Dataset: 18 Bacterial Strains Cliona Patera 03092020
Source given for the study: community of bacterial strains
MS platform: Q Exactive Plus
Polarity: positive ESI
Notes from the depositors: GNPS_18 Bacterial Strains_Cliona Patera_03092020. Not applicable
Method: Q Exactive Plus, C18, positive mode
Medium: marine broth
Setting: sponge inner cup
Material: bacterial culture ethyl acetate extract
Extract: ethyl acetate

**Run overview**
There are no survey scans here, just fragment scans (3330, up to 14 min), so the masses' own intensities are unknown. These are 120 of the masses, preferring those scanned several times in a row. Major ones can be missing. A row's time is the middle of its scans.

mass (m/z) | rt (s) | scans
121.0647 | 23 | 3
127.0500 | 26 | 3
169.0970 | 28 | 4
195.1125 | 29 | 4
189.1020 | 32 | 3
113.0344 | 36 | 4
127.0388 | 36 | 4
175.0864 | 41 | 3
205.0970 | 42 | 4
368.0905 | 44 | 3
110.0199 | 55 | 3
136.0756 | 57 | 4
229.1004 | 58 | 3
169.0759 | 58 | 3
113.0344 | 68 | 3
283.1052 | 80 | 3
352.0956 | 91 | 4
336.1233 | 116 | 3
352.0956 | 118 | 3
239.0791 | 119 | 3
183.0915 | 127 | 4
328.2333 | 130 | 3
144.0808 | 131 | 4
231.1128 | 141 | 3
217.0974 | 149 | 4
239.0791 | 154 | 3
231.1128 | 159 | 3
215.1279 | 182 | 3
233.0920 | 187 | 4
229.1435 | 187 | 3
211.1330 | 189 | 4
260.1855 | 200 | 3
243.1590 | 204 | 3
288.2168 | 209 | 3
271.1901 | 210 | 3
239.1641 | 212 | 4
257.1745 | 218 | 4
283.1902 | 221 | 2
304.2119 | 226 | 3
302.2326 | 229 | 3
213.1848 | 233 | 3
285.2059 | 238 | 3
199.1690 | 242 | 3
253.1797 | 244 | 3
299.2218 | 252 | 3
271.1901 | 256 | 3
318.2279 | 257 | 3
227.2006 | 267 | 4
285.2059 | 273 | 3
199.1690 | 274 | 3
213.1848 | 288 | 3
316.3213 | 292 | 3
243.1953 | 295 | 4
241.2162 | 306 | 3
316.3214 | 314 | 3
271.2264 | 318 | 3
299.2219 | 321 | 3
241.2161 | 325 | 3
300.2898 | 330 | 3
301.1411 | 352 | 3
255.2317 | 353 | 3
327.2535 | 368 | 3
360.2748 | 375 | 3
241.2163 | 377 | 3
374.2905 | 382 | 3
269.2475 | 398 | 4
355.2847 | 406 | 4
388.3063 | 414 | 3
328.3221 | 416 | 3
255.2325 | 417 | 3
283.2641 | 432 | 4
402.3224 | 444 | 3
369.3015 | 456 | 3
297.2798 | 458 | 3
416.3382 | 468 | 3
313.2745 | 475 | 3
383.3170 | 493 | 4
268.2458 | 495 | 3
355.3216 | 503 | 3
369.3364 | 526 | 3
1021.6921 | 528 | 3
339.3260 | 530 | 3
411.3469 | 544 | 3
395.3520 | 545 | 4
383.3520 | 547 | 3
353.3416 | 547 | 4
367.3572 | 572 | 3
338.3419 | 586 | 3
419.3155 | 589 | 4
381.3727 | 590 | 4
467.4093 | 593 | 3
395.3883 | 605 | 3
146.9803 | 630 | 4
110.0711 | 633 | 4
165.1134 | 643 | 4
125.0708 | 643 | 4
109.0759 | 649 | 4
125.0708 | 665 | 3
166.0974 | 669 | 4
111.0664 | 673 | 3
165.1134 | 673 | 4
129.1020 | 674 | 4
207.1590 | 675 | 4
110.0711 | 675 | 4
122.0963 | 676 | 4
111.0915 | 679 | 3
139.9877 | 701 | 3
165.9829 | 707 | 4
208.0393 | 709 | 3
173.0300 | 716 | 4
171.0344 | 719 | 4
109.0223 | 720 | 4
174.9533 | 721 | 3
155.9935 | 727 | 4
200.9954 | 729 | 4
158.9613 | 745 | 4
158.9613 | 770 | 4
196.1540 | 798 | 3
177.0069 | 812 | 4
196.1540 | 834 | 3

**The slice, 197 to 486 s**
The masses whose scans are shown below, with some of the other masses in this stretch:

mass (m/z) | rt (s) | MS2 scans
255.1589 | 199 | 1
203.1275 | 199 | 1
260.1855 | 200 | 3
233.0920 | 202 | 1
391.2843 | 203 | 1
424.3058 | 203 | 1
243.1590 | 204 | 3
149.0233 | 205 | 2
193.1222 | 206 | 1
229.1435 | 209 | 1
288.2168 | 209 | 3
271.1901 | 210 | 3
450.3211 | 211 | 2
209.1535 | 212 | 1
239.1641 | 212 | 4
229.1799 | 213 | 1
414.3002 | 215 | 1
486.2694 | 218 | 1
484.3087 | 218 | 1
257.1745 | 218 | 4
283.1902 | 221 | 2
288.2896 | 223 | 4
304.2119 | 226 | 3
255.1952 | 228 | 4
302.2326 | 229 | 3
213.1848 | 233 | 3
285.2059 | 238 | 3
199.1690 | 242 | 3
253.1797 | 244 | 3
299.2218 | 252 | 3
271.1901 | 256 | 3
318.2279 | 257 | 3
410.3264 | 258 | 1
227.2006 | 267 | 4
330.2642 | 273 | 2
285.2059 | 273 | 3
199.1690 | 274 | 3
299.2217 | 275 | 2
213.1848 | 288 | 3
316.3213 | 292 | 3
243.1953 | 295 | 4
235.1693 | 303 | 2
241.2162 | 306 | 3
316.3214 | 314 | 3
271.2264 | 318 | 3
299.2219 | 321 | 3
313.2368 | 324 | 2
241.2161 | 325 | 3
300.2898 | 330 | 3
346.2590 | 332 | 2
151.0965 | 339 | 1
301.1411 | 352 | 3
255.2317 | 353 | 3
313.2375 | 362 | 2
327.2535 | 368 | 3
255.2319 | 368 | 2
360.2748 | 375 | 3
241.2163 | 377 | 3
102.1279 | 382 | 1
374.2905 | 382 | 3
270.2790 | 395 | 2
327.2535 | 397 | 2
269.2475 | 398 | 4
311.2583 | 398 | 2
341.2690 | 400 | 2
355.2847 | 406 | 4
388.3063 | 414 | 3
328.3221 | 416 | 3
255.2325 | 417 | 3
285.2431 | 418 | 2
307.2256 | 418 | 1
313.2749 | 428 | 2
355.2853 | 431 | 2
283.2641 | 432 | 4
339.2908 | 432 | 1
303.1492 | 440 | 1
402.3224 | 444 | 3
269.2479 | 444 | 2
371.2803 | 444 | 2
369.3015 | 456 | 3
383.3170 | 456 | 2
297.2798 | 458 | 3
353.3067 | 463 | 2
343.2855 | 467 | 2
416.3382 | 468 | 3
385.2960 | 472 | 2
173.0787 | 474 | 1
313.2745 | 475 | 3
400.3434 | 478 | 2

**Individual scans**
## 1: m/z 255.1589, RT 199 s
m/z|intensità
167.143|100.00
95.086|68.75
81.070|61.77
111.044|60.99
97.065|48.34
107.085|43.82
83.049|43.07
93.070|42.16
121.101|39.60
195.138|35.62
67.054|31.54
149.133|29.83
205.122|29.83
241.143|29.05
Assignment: The ion is C14H23O4+. Estimated probability 1.00.
Fragment ions: 67.054 C5H7+ (loss of C9H16O4); 81.070 C6H9+ (loss of C8H14O4); 83.049 C5H7O+ (loss of C9H16O3); 93.070 C7H9+ (loss of C7H14O4); 95.086 C7H11+ (loss of C7H12O4); 97.065 C6H9O+ (loss of C8H14O3); 107.085 C8H11+ (loss of C6H12O4); 111.044 C6H7O2+ (loss of C8H16O2); 121.101 C9H13+ (loss of C5H10O4); 149.133 C11H17+ (loss of C3H6O4); 167.143 C11H19O+ (loss of C3H4O3); 195.138 C12H19O2+ (loss of C2H4O2); 205.122 C13H17O2+; 241.143 C13H21O4+ (loss of CH2)

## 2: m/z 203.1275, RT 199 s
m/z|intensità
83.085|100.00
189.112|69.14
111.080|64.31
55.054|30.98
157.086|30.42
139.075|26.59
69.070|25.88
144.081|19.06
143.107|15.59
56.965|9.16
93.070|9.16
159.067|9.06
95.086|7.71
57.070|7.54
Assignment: C10H19O4+; most likely C10H18O4 as [M+H]+. No structure assigned. Estimated probability 0.94. Class: Fatty Acyls.
Candidates for C10H18O4 [M+H]+, with the chance of each: 0.18 8-ethoxy-8-oxooctanoic acid, CCOC(=O)CCCCCCC(=O)O; 0.13 Dimethyl suberate, COC(=O)CCCCCCC(=O)OC; 0.09 Sebacic acid, O=C(O)CCCCCCCCC(=O)O; 0.08 COC(=O)CCCCCCCC(=O)O; 0.52 something else
Fragment ions: 55.054 C4H7+ (loss of C6H12O4); 57.070 C4H9+ (loss of C6H10O4); 69.070 C5H9+ (loss of C5H10O4); 83.085 C6H11+ (loss of C4H8O4); 93.070 C7H9+; 95.086 C7H11+ (loss of C3H8O4); 111.080 C7H11O+ (loss of C3H8O3); 139.075 C8H11O2+; 143.107 C8H15O2+ (loss of C2H4O2); 157.086 C8H13O3+ (loss of C2H6O); 189.112 C9H17O4+ (loss of CH2)

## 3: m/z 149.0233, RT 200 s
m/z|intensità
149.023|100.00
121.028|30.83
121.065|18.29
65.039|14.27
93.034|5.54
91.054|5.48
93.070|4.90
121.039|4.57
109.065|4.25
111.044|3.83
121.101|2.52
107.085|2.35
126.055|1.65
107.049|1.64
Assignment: The ion is C8H5O3+. Estimated probability 1.00.
Fragment ions: 65.039 C5H5+ (loss of C3O3); 93.034 C6H5O+ (loss of C2O2); 121.028 C7H5O2+ (loss of CO); 149.023 C8H5O3+ precursor

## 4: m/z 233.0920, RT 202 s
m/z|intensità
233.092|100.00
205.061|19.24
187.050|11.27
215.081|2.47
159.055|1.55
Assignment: nalidixic acid, CCn1cc(C(=O)O)c(=O)c2ccc(C)nc21; C12H12N2O3, [M+H]+. No standard was run. Estimated probability 0.93. Class: Diazanaphthalenes.
Candidates for C12H12N2O3 [M+H]+, with the chance of each: 0.93 nalidixic acid, CCn1cc(C(=O)O)c(=O)c2ccc(C)nc21; 0.07 something else
Fragment ions: 159.055 C9H7N2O+ (loss of C3H6O2); 187.050 C10H7N2O2+ (loss of C2H6O); 205.061 C10H9N2O3+ (loss of C2H4); 215.081 C12H11N2O2+ (loss of H2O); 233.092 C12H13N2O3+ precursor

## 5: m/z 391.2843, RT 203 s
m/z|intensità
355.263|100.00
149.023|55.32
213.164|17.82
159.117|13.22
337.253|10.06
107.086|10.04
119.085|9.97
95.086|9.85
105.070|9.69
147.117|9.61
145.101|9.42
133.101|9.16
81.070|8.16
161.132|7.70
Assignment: C24H39O4+; most likely C24H38O4 as [M+H]+. No structure assigned. Estimated probability 0.77. Class: Steroids and steroid derivatives.
Candidates for C24H38O4 [M+H]+, with the chance of each: 0.09 CC(CCC(=O)O)C1CCC2C3CC(=O)C4CC(O)CCC4(C)C3CCC12C; 0.05 3beta,7beta-Dihydroxychol-5-en-24-oic Acid, CC(CCC(=O)O)C1CCC2C3C(O)C=C4CC(O)CCC4(C)C3CCC12C; 0.86 something else
Fragment ions: 81.070 C6H9+; 95.086 C7H11+; 105.070 C8H9+; 107.086 C8H11+; 119.085 C9H11+; 133.101 C10H13+; 145.101 C11H13+; 147.117 C11H15+; 149.023 C8H5O3+; 159.117 C12H15+; 161.132 C12H17+; 213.164 C16H21+ (loss of C8H18O4); 337.253 C24H33O+ (loss of 3 H2O); 355.263 C24H35O2+ (loss of 2 H2O)

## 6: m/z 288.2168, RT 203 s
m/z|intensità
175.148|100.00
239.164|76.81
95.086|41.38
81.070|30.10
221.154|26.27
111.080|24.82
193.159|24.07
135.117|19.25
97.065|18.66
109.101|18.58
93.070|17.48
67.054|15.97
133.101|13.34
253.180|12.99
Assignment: The ion is C15H30NO4+. Estimated probability 1.00.
Fragment ions: 67.054 C5H7+; 81.070 C6H9+; 93.070 C7H9+; 95.086 C7H11+ (loss of C8H19NO4); 97.065 C6H9O+ (loss of C9H21NO3); 109.101 C8H13+ (loss of C7H17NO4); 111.080 C7H11O+ (loss of C8H19NO3); 133.101 C10H13+; 135.117 C10H15+; 175.148 C13H19+; 193.159 C13H21O+; 221.154 C14H21O2+; 239.164 C14H23O3+; 253.180 C15H25O3+ (loss of H2O + NH3)

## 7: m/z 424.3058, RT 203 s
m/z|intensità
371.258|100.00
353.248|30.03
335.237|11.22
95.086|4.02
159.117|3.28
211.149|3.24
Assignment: The ion is C24H42NO5+. Estimated probability 1.00. Class: Steroids and steroid derivatives.
Fragment ions: 95.086 C7H11+; 335.237 C24H31O+; 353.248 C24H33O2+; 371.258 C24H35O3+ (loss of 2 H2O + NH3)

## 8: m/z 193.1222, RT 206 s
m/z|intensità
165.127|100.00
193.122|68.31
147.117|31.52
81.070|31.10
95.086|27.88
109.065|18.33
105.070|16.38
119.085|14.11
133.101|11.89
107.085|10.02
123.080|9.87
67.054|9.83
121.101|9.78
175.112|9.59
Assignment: The ion is C12H17O2+. Estimated probability 1.00.
Fragment ions: 67.054 C5H7+ (loss of C7H10O2); 81.070 C6H9+ (loss of C6H8O2); 95.086 C7H11+ (loss of C5H6O2); 105.070 C8H9+ (loss of C4H8O2); 107.085 C8H11+ (loss of C4H6O2); 109.065 C7H9O+ (loss of C5H8O); 119.085 C9H11+ (loss of C3H6O2); 121.101 C9H13+ (loss of C3H4O2); 123.080 C8H11O+ (loss of C4H6O); 133.101 C10H13+ (loss of C2H4O2); 147.117 C11H15+ (loss of CH2O2); 165.127 C11H17O+ (loss of CO); 175.112 C12H15O+ (loss of H2O); 193.122 C12H17O2+ precursor

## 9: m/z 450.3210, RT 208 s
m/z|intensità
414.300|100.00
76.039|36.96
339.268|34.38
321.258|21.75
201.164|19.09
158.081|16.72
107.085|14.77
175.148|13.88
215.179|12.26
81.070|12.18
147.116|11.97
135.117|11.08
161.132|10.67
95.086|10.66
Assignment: [M+H]+ of Glycoursodeoxycholic acid (C26H43NO5); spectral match. CC(CCC(=O)NCC(=O)O)C1CCC2C3C(O)CC4CC(O)CCC4(C)C3CCC12C The isomer glycodeoxycholic acid (CC(CCC(=O)NCC(=O)O)C1CCC2C3CCC4CC(O)CCC4(C)C3CC(O)C12C) fits about as well. (Steroids and steroid derivatives).
Fragment ions: 76.039 C2H6NO2+; 81.070 C6H9+; 95.086 C7H11+; 107.085 C8H11+; 135.117 C10H15+; 147.116 C11H15+; 158.081 C7H12NO3+; 161.132 C12H17+; 175.148 C13H19+; 201.164 C15H21+; 215.179 C16H23+; 321.258 C24H33+; 339.268 C24H35O+; 414.300 C26H40NO3+ (loss of 2 H2O)

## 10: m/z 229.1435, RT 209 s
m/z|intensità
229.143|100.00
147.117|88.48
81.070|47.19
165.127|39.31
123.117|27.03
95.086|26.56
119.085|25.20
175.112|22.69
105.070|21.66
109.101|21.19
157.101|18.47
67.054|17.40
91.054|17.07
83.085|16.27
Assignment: Lipid FA 12:2;O2 (C12H20O4, [M+H]+), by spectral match. (fatty acid).
Fragment ions: 67.054 C5H7+ (loss of C7H14O4); 81.070 C6H9+ (loss of C6H12O4); 83.085 C6H11+ (loss of C6H10O4); 91.054 C7H7+; 95.086 C7H11+ (loss of C5H10O4); 105.070 C8H9+; 109.101 C8H13+ (loss of C4H8O4); 119.085 C9H11+; 123.117 C9H15+ (loss of C3H6O4); 147.117 C11H15+; 157.101 C12H13+; 165.127 C11H17O+ (loss of CH2O2 + H2O); 175.112 C12H15O+ (loss of 3 H2O); 229.143 C12H21O4+ precursor

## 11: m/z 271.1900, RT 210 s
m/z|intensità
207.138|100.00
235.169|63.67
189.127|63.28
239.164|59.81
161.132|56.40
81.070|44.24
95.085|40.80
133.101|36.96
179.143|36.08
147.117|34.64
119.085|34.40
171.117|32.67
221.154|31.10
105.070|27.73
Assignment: C15H27O4+; most likely C15H26O4 as [M+H]+. No structure assigned. Estimated probability 0.91.
Fragment ions: 81.070 C6H9+ (loss of C9H18O4); 95.085 C7H11+ (loss of C8H16O4); 105.070 C8H9+; 119.085 C9H11+; 133.101 C10H13+; 147.117 C11H15+; 161.132 C12H17+; 171.117 C13H15+; 179.143 C12H19O+ (loss of C3H8O3); 189.127 C13H17O+; 207.138 C13H19O2+; 221.154 C14H21O2+; 235.169 C15H23O2+ (loss of 2 H2O); 239.164 C14H23O3+ (loss of CH4O)

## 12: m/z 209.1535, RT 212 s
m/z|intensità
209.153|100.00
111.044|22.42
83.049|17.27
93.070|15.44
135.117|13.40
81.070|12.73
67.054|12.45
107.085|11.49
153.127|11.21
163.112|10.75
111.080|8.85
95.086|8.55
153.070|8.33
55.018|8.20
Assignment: The ion is C13H21O2+. Estimated probability 1.00.
Fragment ions: 55.018 C3H3O+ (loss of C10H18O); 67.054 C5H7+ (loss of C8H14O2); 81.070 C6H9+ (loss of C7H12O2); 83.049 C5H7O+ (loss of C8H14O); 93.070 C7H9+ (loss of C6H12O2); 95.086 C7H11+ (loss of C6H10O2); 107.085 C8H11+ (loss of C5H10O2); 111.044 C6H7O2+ (loss of C7H14); 111.080 C7H11O+ (loss of C6H10O); 135.117 C10H15+ (loss of C3H6O2); 153.127 C10H17O+ (loss of C3H4O); 163.112 C11H15O+ (loss of C2H6O); 209.153 C13H21O2+ precursor

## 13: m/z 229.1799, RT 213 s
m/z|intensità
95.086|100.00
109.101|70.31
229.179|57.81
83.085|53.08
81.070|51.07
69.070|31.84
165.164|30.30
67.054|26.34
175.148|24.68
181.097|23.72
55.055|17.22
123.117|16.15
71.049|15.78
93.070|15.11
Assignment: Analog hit: Dodecanedioic acid | O=C(O)CCCCCCCCCCC(=O)O | [M+H-H2O]+ | delta +16.0313 | +CH4. That gives C13H25O3+. Treat the relationship as a lead only.
Fragment ions: 55.055 C4H7+ (loss of C9H18O3); 67.054 C5H7+ (loss of C8H18O3); 69.070 C5H9+ (loss of C8H16O3); 71.049 C4H7O+ (loss of C9H18O2); 81.070 C6H9+ (loss of C7H16O3); 83.085 C6H11+ (loss of C7H14O3); 93.070 C7H9+; 95.086 C7H11+ (loss of C6H14O3); 109.101 C8H13+ (loss of C5H12O3); 123.117 C9H15+ (loss of C4H10O3); 165.164 C12H21+ (loss of CH2O2 + H2O); 175.148 C13H19+ (loss of 3 H2O); 229.179 C13H25O3+ precursor

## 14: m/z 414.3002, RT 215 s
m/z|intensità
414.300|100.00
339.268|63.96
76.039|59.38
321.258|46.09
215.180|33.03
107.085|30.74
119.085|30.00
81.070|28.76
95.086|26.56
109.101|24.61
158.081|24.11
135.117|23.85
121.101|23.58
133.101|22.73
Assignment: Elutes with scan 9, and the two masses fit one molecule, C26H43NO5, as [M+H]+ there and [M+H-2H2O]+ here. That would make the ion C26H40NO3+.
Fragment ions: 76.039 C2H6NO2+; 81.070 C6H9+; 95.086 C7H11+; 107.085 C8H11+; 109.101 C8H13+; 119.085 C9H11+; 121.101 C9H13+; 133.101 C10H13+; 135.117 C10H15+; 158.081 C7H12NO3+; 215.180 C16H23+ (loss of C10H17NO3); 321.258 C24H33+ (loss of C2H7NO3); 339.268 C24H35O+ (loss of C2H5NO2); 414.300 C26H40NO3+ precursor

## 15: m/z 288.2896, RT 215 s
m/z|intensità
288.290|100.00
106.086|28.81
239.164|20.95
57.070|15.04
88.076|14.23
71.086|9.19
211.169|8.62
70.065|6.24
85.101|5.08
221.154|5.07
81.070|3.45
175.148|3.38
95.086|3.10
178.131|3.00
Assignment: The ion is C17H38NO2+. Estimated probability 0.99.
Fragment ions: 57.070 C4H9+; 71.086 C5H11+; 81.070 C6H9+; 85.101 C6H13+; 95.086 C7H11+; 288.290 C17H38NO2+ precursor

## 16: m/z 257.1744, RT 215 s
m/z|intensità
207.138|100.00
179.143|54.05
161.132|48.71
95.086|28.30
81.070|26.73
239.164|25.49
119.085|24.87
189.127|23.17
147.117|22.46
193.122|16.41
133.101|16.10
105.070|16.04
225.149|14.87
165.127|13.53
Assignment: C14H25O4+; most likely C14H24O4 as [M+H]+. No structure assigned. Estimated probability 0.95.
Fragment ions: 81.070 C6H9+ (loss of C8H16O4); 95.086 C7H11+ (loss of C7H14O4); 105.070 C8H9+; 119.085 C9H11+; 133.101 C10H13+; 147.117 C11H15+; 161.132 C12H17+; 165.127 C11H17O+ (loss of C3H8O3); 179.143 C12H19O+ (loss of C2H6O3); 189.127 C13H17O+; 193.122 C12H17O2+; 207.138 C13H19O2+; 225.149 C13H21O3+ (loss of CH4O); 239.164 C14H23O3+ (loss of H2O)

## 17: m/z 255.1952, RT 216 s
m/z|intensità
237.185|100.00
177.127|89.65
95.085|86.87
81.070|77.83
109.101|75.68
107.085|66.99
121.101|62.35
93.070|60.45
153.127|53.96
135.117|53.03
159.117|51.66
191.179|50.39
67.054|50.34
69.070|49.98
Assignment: The ion is C15H27O3+. Estimated probability 1.00.
Fragment ions: 67.054 C5H7+ (loss of C10H20O3); 69.070 C5H9+ (loss of C10H18O3); 81.070 C6H9+ (loss of C9H18O3); 93.070 C7H9+ (loss of C8H18O3); 95.085 C7H11+ (loss of C8H16O3); 107.085 C8H11+ (loss of C7H16O3); 109.101 C8H13+ (loss of C7H14O3); 121.101 C9H13+ (loss of C6H14O3); 135.117 C10H15+ (loss of C5H12O3); 153.127 C10H17O+ (loss of C5H10O2); 159.117 C12H15+; 177.127 C12H17O+; 191.179 C14H23+ (loss of CH2O2 + H2O); 237.185 C15H25O2+ (loss of H2O)

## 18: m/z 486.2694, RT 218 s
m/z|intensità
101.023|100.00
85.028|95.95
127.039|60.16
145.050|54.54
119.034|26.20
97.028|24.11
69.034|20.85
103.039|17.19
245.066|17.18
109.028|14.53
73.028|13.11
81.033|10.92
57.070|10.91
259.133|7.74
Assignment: C24H40NO9+; most likely C24H36O9 as [M+NH4]+. No structure assigned. Estimated probability 0.97.
Fragment ions: 57.070 C4H9+; 69.034 C4H5O+; 73.028 C3H5O2+; 81.033 C5H5O+; 85.028 C4H5O2+; 97.028 C5H5O2+; 101.023 C4H5O3+; 103.039 C4H7O3+; 109.028 C6H5O2+; 119.034 C4H7O4+; 127.039 C6H7O3+; 145.050 C6H9O4+; 245.066 C10H13O7+; 259.133 C16H19O3+

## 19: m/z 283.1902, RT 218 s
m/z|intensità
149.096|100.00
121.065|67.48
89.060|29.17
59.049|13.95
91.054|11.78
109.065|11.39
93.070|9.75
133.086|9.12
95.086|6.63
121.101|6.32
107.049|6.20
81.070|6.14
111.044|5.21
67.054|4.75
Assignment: C16H27O4+; most likely C16H26O4 as [M+H]+. No structure assigned. Estimated probability 0.95.
Fragment ions: 59.049 C3H7O+; 67.054 C5H7+; 81.070 C6H9+; 91.054 C7H7+ (loss of C9H20O4); 93.070 C7H9+ (loss of C9H18O4); 95.086 C7H11+ (loss of C9H16O4); 107.049 C7H7O+ (loss of C9H20O3); 109.065 C7H9O+ (loss of C9H18O3); 111.044 C6H7O2+ (loss of C10H20O2); 121.065 C8H9O+ (loss of C8H18O3); 121.101 C9H13+ (loss of C7H14O4); 149.096 C10H13O+ (loss of C6H14O3)

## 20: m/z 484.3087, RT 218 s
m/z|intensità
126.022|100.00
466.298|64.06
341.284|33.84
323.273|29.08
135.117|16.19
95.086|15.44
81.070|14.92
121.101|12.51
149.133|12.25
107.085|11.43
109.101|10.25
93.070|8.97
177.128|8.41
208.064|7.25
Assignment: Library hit: Taurolithocholic acid; C26H45NO5S; [M+H]+; CC(CCC(=O)NCCS(=O)(=O)O)C1CCC2C3CCC4CC(O)CCC4(C)C3CCC12C. Compound class: Lipids and lipid-like molecules > Steroids and steroid derivatives.
Fragment ions: 81.070 C6H9+; 93.070 C7H9+; 95.086 C7H11+; 107.085 C8H11+; 109.101 C8H13+; 121.101 C9H13+; 126.022 C2H8NO3S+; 135.117 C10H15+; 149.133 C11H17+; 177.128 C12H17O+; 208.064 C7H14NO4S+ (*C(C)CCC(=O)NCCS(=O)(=O)O); 323.273 C24H35+; 341.284 C24H37O+; 466.298 C26H44NO4S+ (loss of H2O)

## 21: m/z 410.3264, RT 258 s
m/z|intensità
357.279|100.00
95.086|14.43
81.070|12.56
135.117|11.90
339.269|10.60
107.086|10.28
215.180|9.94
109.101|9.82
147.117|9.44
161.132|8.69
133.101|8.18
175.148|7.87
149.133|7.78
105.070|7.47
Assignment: Likely Deoxycholic acid, CC(CCC(=O)O)C1CCC2C3CCC4CC(O)CCC4(C)C3CC(O)C12C or a close isomer (C24H40O4, [M+NH4]+). Estimated probability 0.84. Class: Steroids and steroid derivatives.
Candidates for C24H40O4 [M+NH4]+, with the chance of each: 0.41 Deoxycholic acid, CC(CCC(=O)O)C1CCC2C3CCC4CC(O)CCC4(C)C3CC(O)C12C; 0.08 Hyodeoxycholic acid, CC(CCC(=O)O)C1CCC2C3CC(O)C4CC(O)CCC4(C)C3CCC12C; 0.08 ChenoDeoxyCholic acid, CC(CCC(=O)O)C1CCC2C3C(O)CC4CC(O)CCC4(C)C3CCC12C; 0.04 CC(CCC(=O)O)C1CCC2C3CCC4CC(O)CCC4(C)C3C(O)CC12C; 0.04 11beta,12beta-Dihydroxy-5beta-cholan-24-oic Acid, CC(CCC(=O)O)C1CCC2C3CCC4CCCCC4(C)C3C(O)C(O)C12C; 0.35 something else
Fragment ions: 81.070 C6H9+; 95.086 C7H11+; 105.070 C8H9+; 107.086 C8H11+; 109.101 C8H13+; 133.101 C10H13+; 135.117 C10H15+; 147.117 C11H15+; 149.133 C11H17+; 161.132 C12H17+; 175.148 C13H19+; 215.180 C16H23+; 339.269 C24H35O+; 357.279 C24H37O2+ (loss of 2 H2O + NH3)

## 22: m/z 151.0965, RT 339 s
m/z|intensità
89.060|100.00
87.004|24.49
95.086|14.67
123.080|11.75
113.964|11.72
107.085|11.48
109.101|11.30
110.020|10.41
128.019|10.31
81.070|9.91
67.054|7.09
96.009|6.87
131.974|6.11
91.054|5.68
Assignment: Tentatively Triethylene glycol, OCCOCCOCCO (C6H14O4, [M+H]+).

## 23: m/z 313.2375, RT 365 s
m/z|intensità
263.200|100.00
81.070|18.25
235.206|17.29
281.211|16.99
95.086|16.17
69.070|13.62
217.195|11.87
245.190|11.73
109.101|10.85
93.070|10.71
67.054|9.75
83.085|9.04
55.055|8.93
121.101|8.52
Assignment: Tentatively the lipid FA 17:2;O2 methyl ester (C18H32O4, [M+H]+). Estimated probability 0.52.
Fragment ions: 55.055 C4H7+; 67.054 C5H7+; 69.070 C5H9+; 81.070 C6H9+; 83.085 C6H11+; 93.070 C7H9+; 95.086 C7H11+; 109.101 C8H13+; 121.101 C9H13+ (loss of C9H20O4); 217.195 C16H25+; 235.206 C16H27O+ (loss of C2H6O3); 245.190 C17H25O+; 263.200 C17H27O2+; 281.211 C17H29O3+ (loss of CH4O)

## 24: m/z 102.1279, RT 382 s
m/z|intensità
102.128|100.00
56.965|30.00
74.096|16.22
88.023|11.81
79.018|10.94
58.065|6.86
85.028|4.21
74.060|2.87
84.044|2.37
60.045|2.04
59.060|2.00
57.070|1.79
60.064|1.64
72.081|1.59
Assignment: C6H16N+; most likely C6H15N as [M+H]+. No structure assigned.

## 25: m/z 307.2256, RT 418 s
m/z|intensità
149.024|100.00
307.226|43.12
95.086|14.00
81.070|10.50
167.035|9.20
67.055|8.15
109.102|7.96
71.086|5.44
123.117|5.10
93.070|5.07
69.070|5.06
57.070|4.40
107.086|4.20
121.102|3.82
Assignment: Tentative composition C19H31O3+. A better scan would help confirm this.

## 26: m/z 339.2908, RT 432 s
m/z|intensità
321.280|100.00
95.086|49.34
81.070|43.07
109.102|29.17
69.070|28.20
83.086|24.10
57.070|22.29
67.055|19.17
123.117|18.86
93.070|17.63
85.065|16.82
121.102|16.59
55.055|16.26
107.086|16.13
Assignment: The ion is C21H39O3+. Estimated probability 1.00. Class: Fatty Acyls.
Fragment ions: 55.055 C4H7+; 57.070 C4H9+; 67.055 C5H7+; 69.070 C5H9+; 81.070 C6H9+; 83.086 C6H11+; 85.065 C5H9O+; 93.070 C7H9+; 95.086 C7H11+; 107.086 C8H11+; 109.102 C8H13+; 121.102 C9H13+; 123.117 C9H15+

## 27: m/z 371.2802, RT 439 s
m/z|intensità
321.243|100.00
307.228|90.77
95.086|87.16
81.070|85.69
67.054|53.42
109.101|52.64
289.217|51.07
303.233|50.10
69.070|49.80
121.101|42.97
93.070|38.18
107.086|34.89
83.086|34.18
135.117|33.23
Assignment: C21H39O5+; most likely C21H38O5 as [M+H]+. No structure assigned. Estimated probability 0.76.
Fragment ions: 67.054 C5H7+; 69.070 C5H9+; 81.070 C6H9+; 83.086 C6H11+; 93.070 C7H9+; 95.086 C7H11+; 107.086 C8H11+; 109.101 C8H13+; 121.101 C9H13+; 135.117 C10H15+; 289.217 C19H29O2+; 303.233 C20H31O2+; 307.228 C19H31O3+; 321.243 C20H33O3+

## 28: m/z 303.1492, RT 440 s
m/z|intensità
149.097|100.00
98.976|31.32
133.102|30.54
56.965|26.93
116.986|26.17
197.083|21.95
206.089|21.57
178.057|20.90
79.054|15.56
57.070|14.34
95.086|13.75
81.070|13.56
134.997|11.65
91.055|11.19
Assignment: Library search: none. No formula scored well. Small ions: 149.097 C10H13O+, 133.102 C10H13+, 95.086 C7H11+, 91.055 C7H7+, 81.070 C6H9+, 79.054 C6H7+, 57.070 C4H9+.

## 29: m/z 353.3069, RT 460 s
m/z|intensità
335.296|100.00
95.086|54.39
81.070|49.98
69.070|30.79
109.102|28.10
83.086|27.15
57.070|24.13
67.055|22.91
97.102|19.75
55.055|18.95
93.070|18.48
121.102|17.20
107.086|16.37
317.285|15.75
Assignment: The ion is C22H41O3+. Estimated probability 0.99.
Fragment ions: 55.055 C4H7+; 57.070 C4H9+; 67.055 C5H7+; 69.070 C5H9+; 81.070 C6H9+; 83.086 C6H11+; 93.070 C7H9+; 95.086 C7H11+; 97.102 C7H13+; 107.086 C8H11+; 109.102 C8H13+; 121.102 C9H13+; 317.285 C22H37O+ (loss of 2 H2O)

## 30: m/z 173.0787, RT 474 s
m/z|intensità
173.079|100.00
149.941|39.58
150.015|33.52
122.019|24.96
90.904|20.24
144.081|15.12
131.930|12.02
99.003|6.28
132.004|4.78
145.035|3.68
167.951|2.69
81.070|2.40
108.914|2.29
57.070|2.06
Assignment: Tentative composition C6H14NaO4+. The call may need more than this one scan. Some main peaks are unassigned, so the spectrum may be mixed.

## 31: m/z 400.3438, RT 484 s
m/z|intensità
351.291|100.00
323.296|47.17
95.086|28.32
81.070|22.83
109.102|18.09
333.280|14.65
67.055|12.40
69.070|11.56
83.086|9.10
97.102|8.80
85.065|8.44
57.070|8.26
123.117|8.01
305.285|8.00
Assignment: C23H46NO4+; most likely C23H42O4 as [M+NH4]+. No structure assigned.

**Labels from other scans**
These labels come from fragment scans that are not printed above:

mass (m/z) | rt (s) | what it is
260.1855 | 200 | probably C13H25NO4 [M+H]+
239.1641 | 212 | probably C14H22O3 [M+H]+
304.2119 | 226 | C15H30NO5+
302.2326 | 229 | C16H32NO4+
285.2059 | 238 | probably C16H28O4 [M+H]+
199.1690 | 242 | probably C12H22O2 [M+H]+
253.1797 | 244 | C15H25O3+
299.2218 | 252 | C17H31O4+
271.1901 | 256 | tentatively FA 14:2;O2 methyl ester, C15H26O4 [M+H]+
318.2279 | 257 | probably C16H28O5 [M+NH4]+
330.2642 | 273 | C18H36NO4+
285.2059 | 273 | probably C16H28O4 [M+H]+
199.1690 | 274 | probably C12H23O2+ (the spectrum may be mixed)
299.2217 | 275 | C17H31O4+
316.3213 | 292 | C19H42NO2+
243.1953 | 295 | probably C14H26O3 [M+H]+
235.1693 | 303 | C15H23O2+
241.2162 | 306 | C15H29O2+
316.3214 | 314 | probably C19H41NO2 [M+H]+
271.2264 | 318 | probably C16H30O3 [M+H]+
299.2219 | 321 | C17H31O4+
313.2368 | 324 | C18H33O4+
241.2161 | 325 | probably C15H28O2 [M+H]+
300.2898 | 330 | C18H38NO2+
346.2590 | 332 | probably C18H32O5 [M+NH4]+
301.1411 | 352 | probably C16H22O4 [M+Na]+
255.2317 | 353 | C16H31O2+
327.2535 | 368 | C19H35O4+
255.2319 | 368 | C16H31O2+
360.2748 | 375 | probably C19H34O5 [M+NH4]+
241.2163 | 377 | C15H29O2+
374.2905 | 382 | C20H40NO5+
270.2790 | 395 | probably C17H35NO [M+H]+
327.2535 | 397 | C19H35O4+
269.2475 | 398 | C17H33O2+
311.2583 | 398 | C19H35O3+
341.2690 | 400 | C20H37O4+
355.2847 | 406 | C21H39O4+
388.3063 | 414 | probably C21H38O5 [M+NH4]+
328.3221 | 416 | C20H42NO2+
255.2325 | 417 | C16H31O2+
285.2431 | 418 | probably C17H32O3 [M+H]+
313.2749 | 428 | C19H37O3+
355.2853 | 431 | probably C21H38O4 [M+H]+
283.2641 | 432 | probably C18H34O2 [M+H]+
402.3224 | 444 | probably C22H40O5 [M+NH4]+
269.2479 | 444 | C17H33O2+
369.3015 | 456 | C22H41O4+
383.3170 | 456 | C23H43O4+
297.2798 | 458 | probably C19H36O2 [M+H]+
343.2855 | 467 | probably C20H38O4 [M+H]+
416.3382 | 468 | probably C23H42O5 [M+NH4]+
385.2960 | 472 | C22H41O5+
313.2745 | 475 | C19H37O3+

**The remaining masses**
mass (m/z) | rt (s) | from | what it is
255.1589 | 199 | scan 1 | C14H23O4+
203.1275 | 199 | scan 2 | probably C10H18O4 [M+H]+
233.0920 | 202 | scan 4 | nalidixic acid, C12H12N2O3 [M+H]+
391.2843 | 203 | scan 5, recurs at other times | probably C24H38O4 [M+H]+ (perhaps background, or a peak's tail)
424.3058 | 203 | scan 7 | C24H42NO5+
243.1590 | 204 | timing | probably [M+H-NH3]+ of the molecule that gives 260.1855 (C13H25NO4)
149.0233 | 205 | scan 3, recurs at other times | C8H5O3+ (perhaps background, or a peak's tail)
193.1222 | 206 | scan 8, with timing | probably [M+H-2H2O]+ of the molecule that gives 229.1435 (putatively FA 12:2;O2)
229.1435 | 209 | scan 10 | putatively FA 12:2;O2, C12H20O4 [M+H]+
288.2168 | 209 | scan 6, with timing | probably [M+NH4]+ of the molecule that gives 271.1901 (C15H26O4)
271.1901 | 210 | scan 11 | probably C15H26O4 [M+H]+
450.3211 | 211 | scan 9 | putatively Glycoursodeoxycholic acid or an isomer, C26H43NO5 [M+H]+
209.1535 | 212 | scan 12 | C13H21O2+
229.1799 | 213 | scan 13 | C13H25O3+
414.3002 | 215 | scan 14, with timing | probably [M+H-2H2O]+ of the molecule that gives 450.3211 (putatively Glycoursodeoxycholic acid or an isomer)
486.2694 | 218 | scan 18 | probably C24H36O9 [M+NH4]+
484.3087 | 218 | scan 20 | putatively Taurolithocholic acid, C26H45NO5S [M+H]+
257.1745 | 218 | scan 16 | probably C14H24O4 [M+H]+
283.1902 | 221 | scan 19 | probably C16H26O4 [M+H]+
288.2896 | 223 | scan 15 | C17H38NO2+
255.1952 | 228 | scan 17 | C15H27O3+
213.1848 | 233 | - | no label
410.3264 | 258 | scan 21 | likely Deoxycholic acid or an isomer, C24H40O4 [M+NH4]+
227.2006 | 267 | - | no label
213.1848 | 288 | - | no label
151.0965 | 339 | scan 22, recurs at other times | tentatively Triethylene glycol, C6H14O4 [M+H]+, usually a lab contaminant (perhaps background, or a peak's tail)
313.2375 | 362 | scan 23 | tentatively FA 17:2;O2 methyl ester, C18H32O4 [M+H]+
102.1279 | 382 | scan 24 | probably C6H15N [M+H]+
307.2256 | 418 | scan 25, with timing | tentatively C19H31O3+, though it may just be [M+Na]+ of the molecule that gives 285.2431 (C17H32O3)
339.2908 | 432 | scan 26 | C21H39O3+
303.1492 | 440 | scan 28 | no label
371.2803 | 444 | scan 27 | probably C21H38O5 [M+H]+
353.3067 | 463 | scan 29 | C22H41O3+
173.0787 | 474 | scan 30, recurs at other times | tentatively C6H14NaO4+ (the spectrum may be mixed) (perhaps background, or a peak's tail)
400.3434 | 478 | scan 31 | probably C23H42O4 [M+NH4]+

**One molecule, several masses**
- At 200 s, 2 masses probably come from one molecule, C13H25NO4: 260.1855 [M+H]+ and 243.1590 [M+H-NH3]+.
- At 209 s, 2 masses probably come from one molecule, putatively FA 12:2;O2 (C12H20O4): 229.1435 [M+H]+ and 193.1222 [M+H-2H2O]+.
- At 210 s, 2 masses probably come from one molecule, C15H26O4: 271.1901 [M+H]+ and 288.2168 [M+NH4]+.
- At 211 s, 2 masses probably come from one molecule, putatively Glycoursodeoxycholic acid or an isomer (C26H43NO5): 450.3211 [M+H]+ and 414.3002 [M+H-2H2O]+.